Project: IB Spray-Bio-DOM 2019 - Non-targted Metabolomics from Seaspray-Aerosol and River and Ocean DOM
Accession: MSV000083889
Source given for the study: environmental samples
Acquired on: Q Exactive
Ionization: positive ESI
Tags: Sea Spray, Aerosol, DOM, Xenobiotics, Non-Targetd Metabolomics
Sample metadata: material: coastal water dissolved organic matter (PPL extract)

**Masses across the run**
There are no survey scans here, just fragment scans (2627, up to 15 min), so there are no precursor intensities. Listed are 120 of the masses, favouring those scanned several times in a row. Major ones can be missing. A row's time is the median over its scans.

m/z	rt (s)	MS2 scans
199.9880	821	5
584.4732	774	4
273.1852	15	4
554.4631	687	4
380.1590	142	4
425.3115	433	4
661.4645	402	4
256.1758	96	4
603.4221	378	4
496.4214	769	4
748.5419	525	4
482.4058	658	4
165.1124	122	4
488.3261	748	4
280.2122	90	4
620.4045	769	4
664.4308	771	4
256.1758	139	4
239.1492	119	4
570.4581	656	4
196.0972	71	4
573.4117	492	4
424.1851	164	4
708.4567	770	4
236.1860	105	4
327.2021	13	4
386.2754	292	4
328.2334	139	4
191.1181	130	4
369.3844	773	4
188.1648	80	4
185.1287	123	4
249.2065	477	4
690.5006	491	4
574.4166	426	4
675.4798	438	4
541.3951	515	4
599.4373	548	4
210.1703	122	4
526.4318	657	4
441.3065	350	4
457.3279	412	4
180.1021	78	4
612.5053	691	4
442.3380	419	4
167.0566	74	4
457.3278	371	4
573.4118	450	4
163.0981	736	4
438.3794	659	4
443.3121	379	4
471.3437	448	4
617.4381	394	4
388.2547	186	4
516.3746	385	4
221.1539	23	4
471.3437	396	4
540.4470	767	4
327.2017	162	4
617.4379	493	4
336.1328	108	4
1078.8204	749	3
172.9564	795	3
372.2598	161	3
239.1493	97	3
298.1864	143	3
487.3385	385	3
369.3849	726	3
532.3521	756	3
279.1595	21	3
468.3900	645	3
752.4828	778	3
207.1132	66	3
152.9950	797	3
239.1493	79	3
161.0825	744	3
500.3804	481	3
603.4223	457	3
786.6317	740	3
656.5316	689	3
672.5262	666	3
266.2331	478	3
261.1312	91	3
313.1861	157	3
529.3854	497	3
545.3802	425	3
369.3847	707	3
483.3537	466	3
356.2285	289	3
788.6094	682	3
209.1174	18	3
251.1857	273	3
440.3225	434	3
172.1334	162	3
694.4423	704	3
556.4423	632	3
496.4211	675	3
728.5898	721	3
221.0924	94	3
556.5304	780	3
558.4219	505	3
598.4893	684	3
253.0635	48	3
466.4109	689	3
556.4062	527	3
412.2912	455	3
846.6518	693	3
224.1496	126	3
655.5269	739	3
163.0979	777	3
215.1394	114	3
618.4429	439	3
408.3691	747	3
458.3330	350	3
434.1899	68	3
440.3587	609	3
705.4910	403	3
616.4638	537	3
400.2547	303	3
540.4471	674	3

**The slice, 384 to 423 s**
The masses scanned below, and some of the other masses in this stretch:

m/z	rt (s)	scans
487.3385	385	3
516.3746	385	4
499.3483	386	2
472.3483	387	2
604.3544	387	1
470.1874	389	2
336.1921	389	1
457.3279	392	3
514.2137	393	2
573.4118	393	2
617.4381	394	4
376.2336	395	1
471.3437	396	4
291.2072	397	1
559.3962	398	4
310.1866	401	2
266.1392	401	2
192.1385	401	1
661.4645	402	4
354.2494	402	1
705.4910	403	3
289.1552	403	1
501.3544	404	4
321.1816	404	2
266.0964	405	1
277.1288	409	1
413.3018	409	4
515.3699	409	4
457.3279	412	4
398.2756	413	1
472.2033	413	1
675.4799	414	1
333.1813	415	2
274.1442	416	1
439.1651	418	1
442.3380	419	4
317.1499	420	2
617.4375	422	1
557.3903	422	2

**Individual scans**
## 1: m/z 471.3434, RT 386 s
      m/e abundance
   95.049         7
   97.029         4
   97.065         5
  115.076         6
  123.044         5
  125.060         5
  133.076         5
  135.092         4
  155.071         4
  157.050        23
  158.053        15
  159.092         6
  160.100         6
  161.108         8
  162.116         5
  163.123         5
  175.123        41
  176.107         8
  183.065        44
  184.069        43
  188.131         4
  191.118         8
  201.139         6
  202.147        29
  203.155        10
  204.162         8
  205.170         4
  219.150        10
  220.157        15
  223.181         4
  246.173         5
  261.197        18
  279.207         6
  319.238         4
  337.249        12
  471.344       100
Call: Fragments with one fitting formula: 163.123 C10H15N2+, 161.108 C10H13N2+, 159.092 C10H11N2+, 157.050 C7H9O4+, 155.071 C8H11O3+, 135.092 C8H11N2+, 125.060 C7H9O2+, 123.044 C7H7O2+, 115.076 C6H11O2+, 97.065 C6H9O+, 97.029 C5H5O2+, 95.049 C6H7O+.

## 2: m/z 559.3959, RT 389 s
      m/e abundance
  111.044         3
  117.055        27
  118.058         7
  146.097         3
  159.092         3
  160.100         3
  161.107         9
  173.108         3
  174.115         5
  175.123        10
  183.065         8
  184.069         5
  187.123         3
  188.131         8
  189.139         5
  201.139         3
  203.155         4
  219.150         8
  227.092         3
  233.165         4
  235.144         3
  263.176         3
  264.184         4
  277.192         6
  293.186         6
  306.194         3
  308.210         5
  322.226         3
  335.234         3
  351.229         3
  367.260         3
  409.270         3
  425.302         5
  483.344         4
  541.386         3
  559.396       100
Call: Ranked ion formulas (unconfirmed): C29H55N2O8+ 0.77. Top candidate: [M+H]+ of C29H54N2O8. Under C29H55N2O8+: peaks explained: 541.386 C29H53N2O7+, 483.344 C26H47N2O6+, 425.302 C23H41N2O5+, 367.260 C20H35N2O4+, 293.186 C16H25N2O3+, 277.192 C16H25N2O2+, 263.176 C15H23N2O2+, 235.144 C13H19N2O2+, 233.165 C14H21N2O+, 227.092 C11H15O5+, 219.150 C13H19N2O+, 203.155 C13H19N2+, 201.139 C13H17N2+, 189.139 C12H17N2+, 187.123 C12H15N2+, 183.065 C9H11O4+, 175.123 C11H15N2+, 173.108 C11H13N2+, 161.107 C10H13N2+, 159.092 C10H11N2+, 146.097 C10H12N+, 117.055 C5H9O3+, 111.044 C6H7O2+. Neutral losses: H2O to 541.386.

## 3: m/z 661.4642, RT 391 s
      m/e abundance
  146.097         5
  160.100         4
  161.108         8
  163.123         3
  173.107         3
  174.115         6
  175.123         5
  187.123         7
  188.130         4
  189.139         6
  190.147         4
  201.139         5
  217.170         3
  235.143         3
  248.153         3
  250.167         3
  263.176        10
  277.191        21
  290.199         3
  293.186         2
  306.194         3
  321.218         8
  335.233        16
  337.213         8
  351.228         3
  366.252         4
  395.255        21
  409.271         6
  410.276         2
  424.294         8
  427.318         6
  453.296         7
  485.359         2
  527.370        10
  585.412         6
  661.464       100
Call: Fragments with one fitting formula: 173.107 C11H13N2+, 163.123 C10H15N2+, 161.108 C10H13N2+, 146.097 C10H12N+.

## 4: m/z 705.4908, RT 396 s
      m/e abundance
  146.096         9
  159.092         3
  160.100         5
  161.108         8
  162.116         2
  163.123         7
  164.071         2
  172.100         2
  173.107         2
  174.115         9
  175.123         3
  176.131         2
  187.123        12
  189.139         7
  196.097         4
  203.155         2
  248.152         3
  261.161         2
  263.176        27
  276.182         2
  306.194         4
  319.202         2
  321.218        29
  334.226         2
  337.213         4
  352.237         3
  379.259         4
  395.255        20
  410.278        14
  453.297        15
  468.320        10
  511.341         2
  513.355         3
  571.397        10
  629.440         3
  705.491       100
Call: Fragments with one fitting formula: 173.107 C11H13N2+, 163.123 C10H15N2+, 161.108 C10H13N2+, 159.092 C10H11N2+, 146.096 C10H12N+.

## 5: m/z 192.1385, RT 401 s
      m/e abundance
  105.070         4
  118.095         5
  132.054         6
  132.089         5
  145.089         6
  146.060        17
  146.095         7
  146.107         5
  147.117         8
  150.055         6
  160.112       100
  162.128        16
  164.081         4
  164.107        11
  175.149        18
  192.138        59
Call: Ion formula C12H18NO+; adduct and structure open.
Peaks:
- m/z 192.138 C12H18NO+ (precursor)
- m/z 164.107 C10H14NO+ (C2H4 lost)
- m/z 162.128 C11H16N+ (CH2O lost)
- m/z 160.112 C11H14N+ (CH4O lost)
- m/z 147.117 C11H15+ (CH3NO lost)
- m/z 105.070 C8H9+ (C4H9NO lost)

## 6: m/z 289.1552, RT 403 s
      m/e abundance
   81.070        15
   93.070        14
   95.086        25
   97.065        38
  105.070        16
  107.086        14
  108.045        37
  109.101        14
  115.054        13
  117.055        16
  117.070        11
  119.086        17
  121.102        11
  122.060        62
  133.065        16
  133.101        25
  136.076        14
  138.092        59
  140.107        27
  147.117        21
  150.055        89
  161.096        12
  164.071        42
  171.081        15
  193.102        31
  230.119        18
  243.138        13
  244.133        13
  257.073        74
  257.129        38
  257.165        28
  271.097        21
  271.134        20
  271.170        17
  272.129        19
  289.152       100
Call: Neutral losses: NH3 to 272.129, CH4O to 257.129, CH3NO to 244.133. Fragments with one fitting formula: 147.117 C11H15+, 140.107 C8H14NO+, 138.092 C8H12NO+, 136.076 C8H10NO+, 122.060 C7H8NO+, 121.102 C9H13+, 119.086 C9H11+, 117.070 C9H9+, 117.055 C5H9O3+, 115.054 C9H7+, 109.101 C8H13+, 108.045 C6H6NO+, 107.086 C8H11+, 105.070 C8H9+, 97.065 C6H9O+, 95.086 C7H11+, 93.070 C7H9+, 81.070 C6H9+. Possible markers: 136.076 (tyrosine immonium).

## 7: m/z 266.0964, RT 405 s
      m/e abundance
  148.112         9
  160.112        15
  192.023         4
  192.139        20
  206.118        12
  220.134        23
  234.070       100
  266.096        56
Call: Ion formula C12H16N3O2S+; adduct and structure open.
Peaks:
- m/z 266.096 C12H16N3O2S+ (precursor)
- m/z 234.070 C11H12N3OS+ (CH4O lost)
- m/z 206.118 C12H16NO2+ (N2S lost)
- m/z 192.023 C8H6N3OS+ (C4H10O lost)
- m/z 160.112 C11H14N+
- m/z 148.112 C10H14N+

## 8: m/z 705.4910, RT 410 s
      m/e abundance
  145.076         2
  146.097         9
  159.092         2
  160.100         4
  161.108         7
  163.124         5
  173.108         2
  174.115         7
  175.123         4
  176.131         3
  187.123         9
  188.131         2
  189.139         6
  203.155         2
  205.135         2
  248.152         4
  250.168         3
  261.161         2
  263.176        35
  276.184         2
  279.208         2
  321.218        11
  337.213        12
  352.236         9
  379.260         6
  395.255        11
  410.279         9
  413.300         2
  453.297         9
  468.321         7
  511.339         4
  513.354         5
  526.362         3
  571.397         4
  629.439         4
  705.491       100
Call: Fragments with one fitting formula: 173.108 C11H13N2+, 163.124 C10H15N2+, 161.108 C10H13N2+, 159.092 C10H11N2+, 146.097 C10H12N+, 145.076 C9H9N2+.

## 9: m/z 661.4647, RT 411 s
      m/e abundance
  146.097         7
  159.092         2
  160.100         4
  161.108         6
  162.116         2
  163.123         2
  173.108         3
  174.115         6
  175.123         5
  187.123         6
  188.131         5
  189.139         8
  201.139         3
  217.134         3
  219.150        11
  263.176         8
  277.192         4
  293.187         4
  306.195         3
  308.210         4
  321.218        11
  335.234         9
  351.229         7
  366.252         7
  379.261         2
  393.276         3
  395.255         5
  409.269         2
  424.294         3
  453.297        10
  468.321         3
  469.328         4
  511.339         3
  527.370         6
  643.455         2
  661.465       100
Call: Ranked ion formulas (unconfirmed): C35H61N6O6+ 0.10. Neutral losses: H2O to 643.455. Fragments with one fitting formula: 173.108 C11H13N2+, 163.123 C10H15N2+, 161.108 C10H13N2+, 159.092 C10H11N2+, 146.097 C10H12N+. Possible markers: 159.092 (tryptophan immonium).

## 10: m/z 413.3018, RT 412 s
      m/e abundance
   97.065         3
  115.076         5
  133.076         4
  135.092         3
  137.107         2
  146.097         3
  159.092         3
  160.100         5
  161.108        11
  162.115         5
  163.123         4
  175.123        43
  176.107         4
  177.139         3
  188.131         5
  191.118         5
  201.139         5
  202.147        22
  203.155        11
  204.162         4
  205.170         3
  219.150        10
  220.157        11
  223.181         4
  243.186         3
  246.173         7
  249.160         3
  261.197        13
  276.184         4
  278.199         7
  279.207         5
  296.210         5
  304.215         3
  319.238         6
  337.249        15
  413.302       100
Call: Ranked ion formulas (unconfirmed): C22H41N2O5+ 0.86. Top candidate: [M+H]+ of C22H40N2O5. Under C22H41N2O5+: fragments: 337.249 C19H33N2O3+, 319.238 C19H31N2O2+, 279.207 C16H27N2O2+, 223.181 C13H23N2O+, 219.150 C13H19N2O+, 205.170 C13H21N2+, 203.155 C13H19N2+, 201.139 C13H17N2+, 191.118 C11H15N2O+, 177.139 C11H17N2+, 176.107 C11H14NO+, 175.123 C11H15N2+, 163.123 C10H15N2+, 161.108 C10H13N2+, 159.092 C10H11N2+, 146.097 C10H12N+, 137.107 C8H13N2+, 135.092 C8H11N2+, 115.076 C6H11O2+, 97.065 C6H9O+.

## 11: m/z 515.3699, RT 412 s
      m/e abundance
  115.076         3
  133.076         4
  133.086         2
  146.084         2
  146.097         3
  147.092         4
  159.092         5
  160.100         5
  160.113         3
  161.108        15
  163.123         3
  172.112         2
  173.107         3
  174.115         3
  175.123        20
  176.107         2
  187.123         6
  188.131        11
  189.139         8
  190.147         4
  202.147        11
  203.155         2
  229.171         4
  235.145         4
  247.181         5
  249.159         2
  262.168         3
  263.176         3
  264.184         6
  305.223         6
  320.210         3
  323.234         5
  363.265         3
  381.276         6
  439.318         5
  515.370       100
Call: Ranked ion formulas (unconfirmed): C27H51N2O7+ 0.57. Under C27H51N2O7+: fragments: 439.318 C24H43N2O5+, 381.276 C21H37N2O4+, 323.234 C18H31N2O3+, 263.176 C15H23N2O2+, 249.159 C14H21N2O2+, 247.181 C15H23N2O+, 235.145 C13H19N2O2+, 229.171 C15H21N2+, 203.155 C13H19N2+, 189.139 C12H17N2+, 187.123 C12H15N2+, 176.107 C11H14NO+, 175.123 C11H15N2+, 173.107 C11H13N2+, 172.112 C12H14N+, 163.123 C10H15N2+, 161.108 C10H13N2+, 160.113 C11H14N+, 159.092 C10H11N2+, 147.092 C9H11N2+, 146.097 C10H12N+, 115.076 C6H11O2+.

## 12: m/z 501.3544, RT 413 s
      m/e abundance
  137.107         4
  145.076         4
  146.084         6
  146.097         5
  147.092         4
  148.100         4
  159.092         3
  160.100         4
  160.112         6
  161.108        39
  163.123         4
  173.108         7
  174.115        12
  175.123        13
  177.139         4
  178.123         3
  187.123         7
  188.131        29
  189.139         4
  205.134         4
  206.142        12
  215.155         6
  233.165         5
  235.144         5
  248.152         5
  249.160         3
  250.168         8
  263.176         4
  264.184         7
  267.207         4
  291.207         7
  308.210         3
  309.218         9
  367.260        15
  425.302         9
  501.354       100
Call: Ranked ion formulas (unconfirmed): C26H49N2O7+ 0.52. Under C26H49N2O7+: assigned ions: 425.302 C23H41N2O5+, 367.260 C20H35N2O4+, 309.218 C17H29N2O3+, 267.207 C15H27N2O2+, 263.176 C15H23N2O2+, 249.160 C14H21N2O2+, 235.144 C13H19N2O2+, 233.165 C14H21N2O+, 215.155 C14H19N2+, 205.134 C12H17N2O+, 189.139 C12H17N2+, 187.123 C12H15N2+, 178.123 C11H16NO+, 177.139 C11H17N2+, 175.123 C11H15N2+, 173.108 C11H13N2+, 163.123 C10H15N2+, 161.108 C10H13N2+, 160.112 C11H14N+, 159.092 C10H11N2+, 147.092 C9H11N2+, 146.097 C10H12N+, 145.076 C9H9N2+, 137.107 C8H13N2+.

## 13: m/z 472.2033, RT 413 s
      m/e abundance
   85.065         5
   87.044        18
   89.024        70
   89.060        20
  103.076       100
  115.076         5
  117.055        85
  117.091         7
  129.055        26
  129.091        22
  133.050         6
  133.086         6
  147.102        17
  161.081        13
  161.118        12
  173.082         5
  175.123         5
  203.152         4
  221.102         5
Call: Ion formula probably C18H34NO13+.
Peaks:
- m/z 221.102 C9H17O6+
- m/z 173.082 C8H13O4+
- m/z 161.118 C8H17O3+
- m/z 161.081 C7H13O4+
- m/z 147.102 C7H15O3+
- m/z 133.050 C5H9O4+
- m/z 129.091 C7H13O2+
- m/z 129.055 C6H9O3+
- m/z 117.091 C6H13O2+
- m/z 117.055 C5H9O3+
- m/z 115.076 C6H11O2+
- m/z 103.076 C5H11O2+
- m/z 89.060 C4H9O2+
- m/z 89.024 C3H5O3+
- m/z 87.044 C4H7O2+
- m/z 85.065 C5H9O+

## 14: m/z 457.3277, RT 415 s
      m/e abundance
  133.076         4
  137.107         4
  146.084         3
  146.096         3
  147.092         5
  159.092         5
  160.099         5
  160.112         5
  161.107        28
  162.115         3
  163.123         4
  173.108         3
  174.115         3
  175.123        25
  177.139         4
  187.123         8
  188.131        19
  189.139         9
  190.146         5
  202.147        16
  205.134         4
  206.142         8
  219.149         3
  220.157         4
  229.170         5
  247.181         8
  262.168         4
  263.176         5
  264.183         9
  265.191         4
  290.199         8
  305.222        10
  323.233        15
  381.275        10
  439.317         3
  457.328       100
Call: Ion formula probably C24H45N2O6+.
Peaks:
- m/z 457.328 C24H45N2O6+ (precursor)
- m/z 439.317 C24H43N2O5+ (H2O lost)
- m/z 381.275 C21H37N2O4+ (C3H8O2 lost)
- m/z 323.233 C18H31N2O3+
- m/z 265.191 C15H25N2O2+
- m/z 264.183 C15H24N2O2+•
- m/z 247.181 C15H23N2O+
- m/z 229.170 C15H21N2+
- m/z 220.157 C13H20N2O+•
- m/z 219.149 C13H19N2O+
- m/z 206.142 C12H18N2O+•
- m/z 205.134 C12H17N2O+
- m/z 202.147 C13H18N2+•
- m/z 190.146 C12H18N2+•
- m/z 189.139 C12H17N2+
- m/z 188.131 C12H16N2+•
- m/z 187.123 C12H15N2+
- m/z 177.139 C11H17N2+
- m/z 175.123 C11H15N2+
- m/z 174.115 C11H14N2+•
- m/z 173.108 C11H13N2+
- m/z 163.123 C10H15N2+
- m/z 162.115 C10H14N2+•
- m/z 161.107 C10H13N2+
- m/z 160.112 C11H14N+
- m/z 160.099 C10H12N2+•
- m/z 159.092 C10H11N2+
- m/z 147.092 C9H11N2+
- m/z 146.096 C10H12N+
- m/z 146.084 C9H10N2+•
- m/z 137.107 C8H13N2+

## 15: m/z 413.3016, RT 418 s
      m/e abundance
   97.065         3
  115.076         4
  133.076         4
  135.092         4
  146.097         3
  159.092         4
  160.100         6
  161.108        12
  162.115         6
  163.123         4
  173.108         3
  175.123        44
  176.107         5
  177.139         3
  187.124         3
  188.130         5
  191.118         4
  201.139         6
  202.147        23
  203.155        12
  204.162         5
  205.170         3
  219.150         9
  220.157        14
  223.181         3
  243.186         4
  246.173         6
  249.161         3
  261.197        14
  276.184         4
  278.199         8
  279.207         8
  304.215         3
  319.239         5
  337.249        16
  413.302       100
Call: Ranked ion formulas (unconfirmed): C22H41N2O5+ 0.89. Top candidate: [M+H]+ of C22H40N2O5. Under C22H41N2O5+: fragments: 337.249 C19H33N2O3+, 319.239 C19H31N2O2+, 279.207 C16H27N2O2+, 223.181 C13H23N2O+, 219.150 C13H19N2O+, 205.170 C13H21N2+, 203.155 C13H19N2+, 201.139 C13H17N2+, 191.118 C11H15N2O+, 187.124 C12H15N2+, 177.139 C11H17N2+, 176.107 C11H14NO+, 175.123 C11H15N2+, 173.108 C11H13N2+, 163.123 C10H15N2+, 161.108 C10H13N2+, 159.092 C10H11N2+, 146.097 C10H12N+, 135.092 C8H11N2+, 115.076 C6H11O2+, 97.065 C6H9O+.

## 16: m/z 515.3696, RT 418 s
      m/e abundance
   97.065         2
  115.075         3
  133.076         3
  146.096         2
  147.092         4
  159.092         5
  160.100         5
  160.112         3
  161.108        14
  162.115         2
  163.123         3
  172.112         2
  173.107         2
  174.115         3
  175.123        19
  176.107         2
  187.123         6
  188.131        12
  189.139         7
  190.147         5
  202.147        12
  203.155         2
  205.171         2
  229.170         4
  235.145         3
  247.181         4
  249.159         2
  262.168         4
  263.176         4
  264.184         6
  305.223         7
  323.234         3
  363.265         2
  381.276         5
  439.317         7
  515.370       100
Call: Ranked ion formulas (unconfirmed): C27H51N2O7+ 0.62. Under C27H51N2O7+: assigned ions: 439.317 C24H43N2O5+, 381.276 C21H37N2O4+, 323.234 C18H31N2O3+, 263.176 C15H23N2O2+, 249.159 C14H21N2O2+, 247.181 C15H23N2O+, 235.145 C13H19N2O2+, 229.170 C15H21N2+, 205.171 C13H21N2+, 203.155 C13H19N2+, 189.139 C12H17N2+, 187.123 C12H15N2+, 176.107 C11H14NO+, 175.123 C11H15N2+, 173.107 C11H13N2+, 172.112 C12H14N+, 163.123 C10H15N2+, 161.108 C10H13N2+, 160.112 C11H14N+, 159.092 C10H11N2+, 147.092 C9H11N2+, 146.096 C10H12N+, 115.075 C6H11O2+, 97.065 C6H9O+.

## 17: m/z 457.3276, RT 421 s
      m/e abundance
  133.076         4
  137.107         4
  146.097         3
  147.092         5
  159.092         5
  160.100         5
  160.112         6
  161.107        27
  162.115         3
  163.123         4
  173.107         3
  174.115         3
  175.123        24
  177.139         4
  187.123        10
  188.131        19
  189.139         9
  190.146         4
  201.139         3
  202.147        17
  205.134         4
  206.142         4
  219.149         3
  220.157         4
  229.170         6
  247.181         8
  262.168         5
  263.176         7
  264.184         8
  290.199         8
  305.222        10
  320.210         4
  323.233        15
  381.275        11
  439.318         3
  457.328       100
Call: Ion formula probably C24H45N2O6+.
Peaks:
- m/z 457.328 C24H45N2O6+ (precursor)
- m/z 439.318 C24H43N2O5+ (H2O lost)
- m/z 381.275 C21H37N2O4+ (C3H8O2 lost)
- m/z 323.233 C18H31N2O3+
- m/z 264.184 C15H24N2O2+•
- m/z 247.181 C15H23N2O+
- m/z 229.170 C15H21N2+
- m/z 220.157 C13H20N2O+•
- m/z 219.149 C13H19N2O+
- m/z 206.142 C12H18N2O+•
- m/z 205.134 C12H17N2O+
- m/z 202.147 C13H18N2+•
- m/z 201.139 C13H17N2+
- m/z 190.146 C12H18N2+•
- m/z 189.139 C12H17N2+
- m/z 188.131 C12H16N2+•
- m/z 187.123 C12H15N2+
- m/z 177.139 C11H17N2+
- m/z 175.123 C11H15N2+
- m/z 174.115 C11H14N2+•
- m/z 173.107 C11H13N2+
- m/z 163.123 C10H15N2+
- m/z 162.115 C10H14N2+•
- m/z 161.107 C10H13N2+
- m/z 160.112 C11H14N+
- m/z 160.100 C10H12N2+•
- m/z 159.092 C10H11N2+
- m/z 147.092 C9H11N2+
- m/z 146.097 C10H12N+
- m/z 137.107 C8H13N2+

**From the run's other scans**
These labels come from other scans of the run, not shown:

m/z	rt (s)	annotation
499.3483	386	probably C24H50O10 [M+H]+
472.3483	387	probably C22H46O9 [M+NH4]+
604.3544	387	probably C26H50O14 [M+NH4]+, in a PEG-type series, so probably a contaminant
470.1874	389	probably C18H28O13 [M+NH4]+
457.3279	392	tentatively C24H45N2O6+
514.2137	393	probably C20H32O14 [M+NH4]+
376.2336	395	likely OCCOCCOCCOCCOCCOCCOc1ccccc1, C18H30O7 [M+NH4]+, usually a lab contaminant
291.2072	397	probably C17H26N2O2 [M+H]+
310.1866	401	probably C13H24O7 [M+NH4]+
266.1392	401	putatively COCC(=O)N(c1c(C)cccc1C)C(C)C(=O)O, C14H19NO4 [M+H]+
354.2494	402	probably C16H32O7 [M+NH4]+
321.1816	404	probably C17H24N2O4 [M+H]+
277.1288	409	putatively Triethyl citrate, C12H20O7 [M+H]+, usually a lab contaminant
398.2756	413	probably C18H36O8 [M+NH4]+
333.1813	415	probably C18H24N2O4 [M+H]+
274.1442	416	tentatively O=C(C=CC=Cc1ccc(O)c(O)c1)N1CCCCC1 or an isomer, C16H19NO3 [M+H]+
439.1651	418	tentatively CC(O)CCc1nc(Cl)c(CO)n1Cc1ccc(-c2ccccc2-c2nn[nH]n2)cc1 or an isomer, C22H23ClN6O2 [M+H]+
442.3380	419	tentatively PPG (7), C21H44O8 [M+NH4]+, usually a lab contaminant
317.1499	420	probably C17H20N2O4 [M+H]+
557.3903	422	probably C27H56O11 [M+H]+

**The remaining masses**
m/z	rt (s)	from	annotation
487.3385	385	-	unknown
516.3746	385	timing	probably [M+NH4]+ of the molecule that gives 499.3483 (C24H50O10)
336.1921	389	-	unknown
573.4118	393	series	probably a PEG-type polymer or detergent, in a series with steps of C2H4O
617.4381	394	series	probably a PEG-type polymer or detergent, in a series with steps of C2H4O
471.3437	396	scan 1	unknown
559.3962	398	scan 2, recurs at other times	unknown (perhaps background, or a peak's tail)
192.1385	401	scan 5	C12H18NO+
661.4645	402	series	probably a PEG-type polymer or detergent, in a series with steps of C2H4O
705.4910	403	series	probably a PEG-type polymer or detergent, in a series with steps of C2H4O
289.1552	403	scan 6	unknown
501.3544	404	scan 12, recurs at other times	unknown (perhaps background, or a peak's tail)
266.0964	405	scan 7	C12H16N3O2S+
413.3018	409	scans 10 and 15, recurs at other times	unknown (perhaps background, or a peak's tail)
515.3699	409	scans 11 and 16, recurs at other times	unknown (perhaps background, or a peak's tail)
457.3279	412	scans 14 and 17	tentatively C24H45N2O6+
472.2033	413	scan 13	tentatively C18H34NO13+
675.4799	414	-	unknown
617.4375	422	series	probably a PEG-type polymer or detergent, in a series with steps of C2H4O

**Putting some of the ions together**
- At 386 s, 2 masses probably come from one molecule, C24H50O10: 499.3483 [M+H]+ and 516.3746 [M+NH4]+.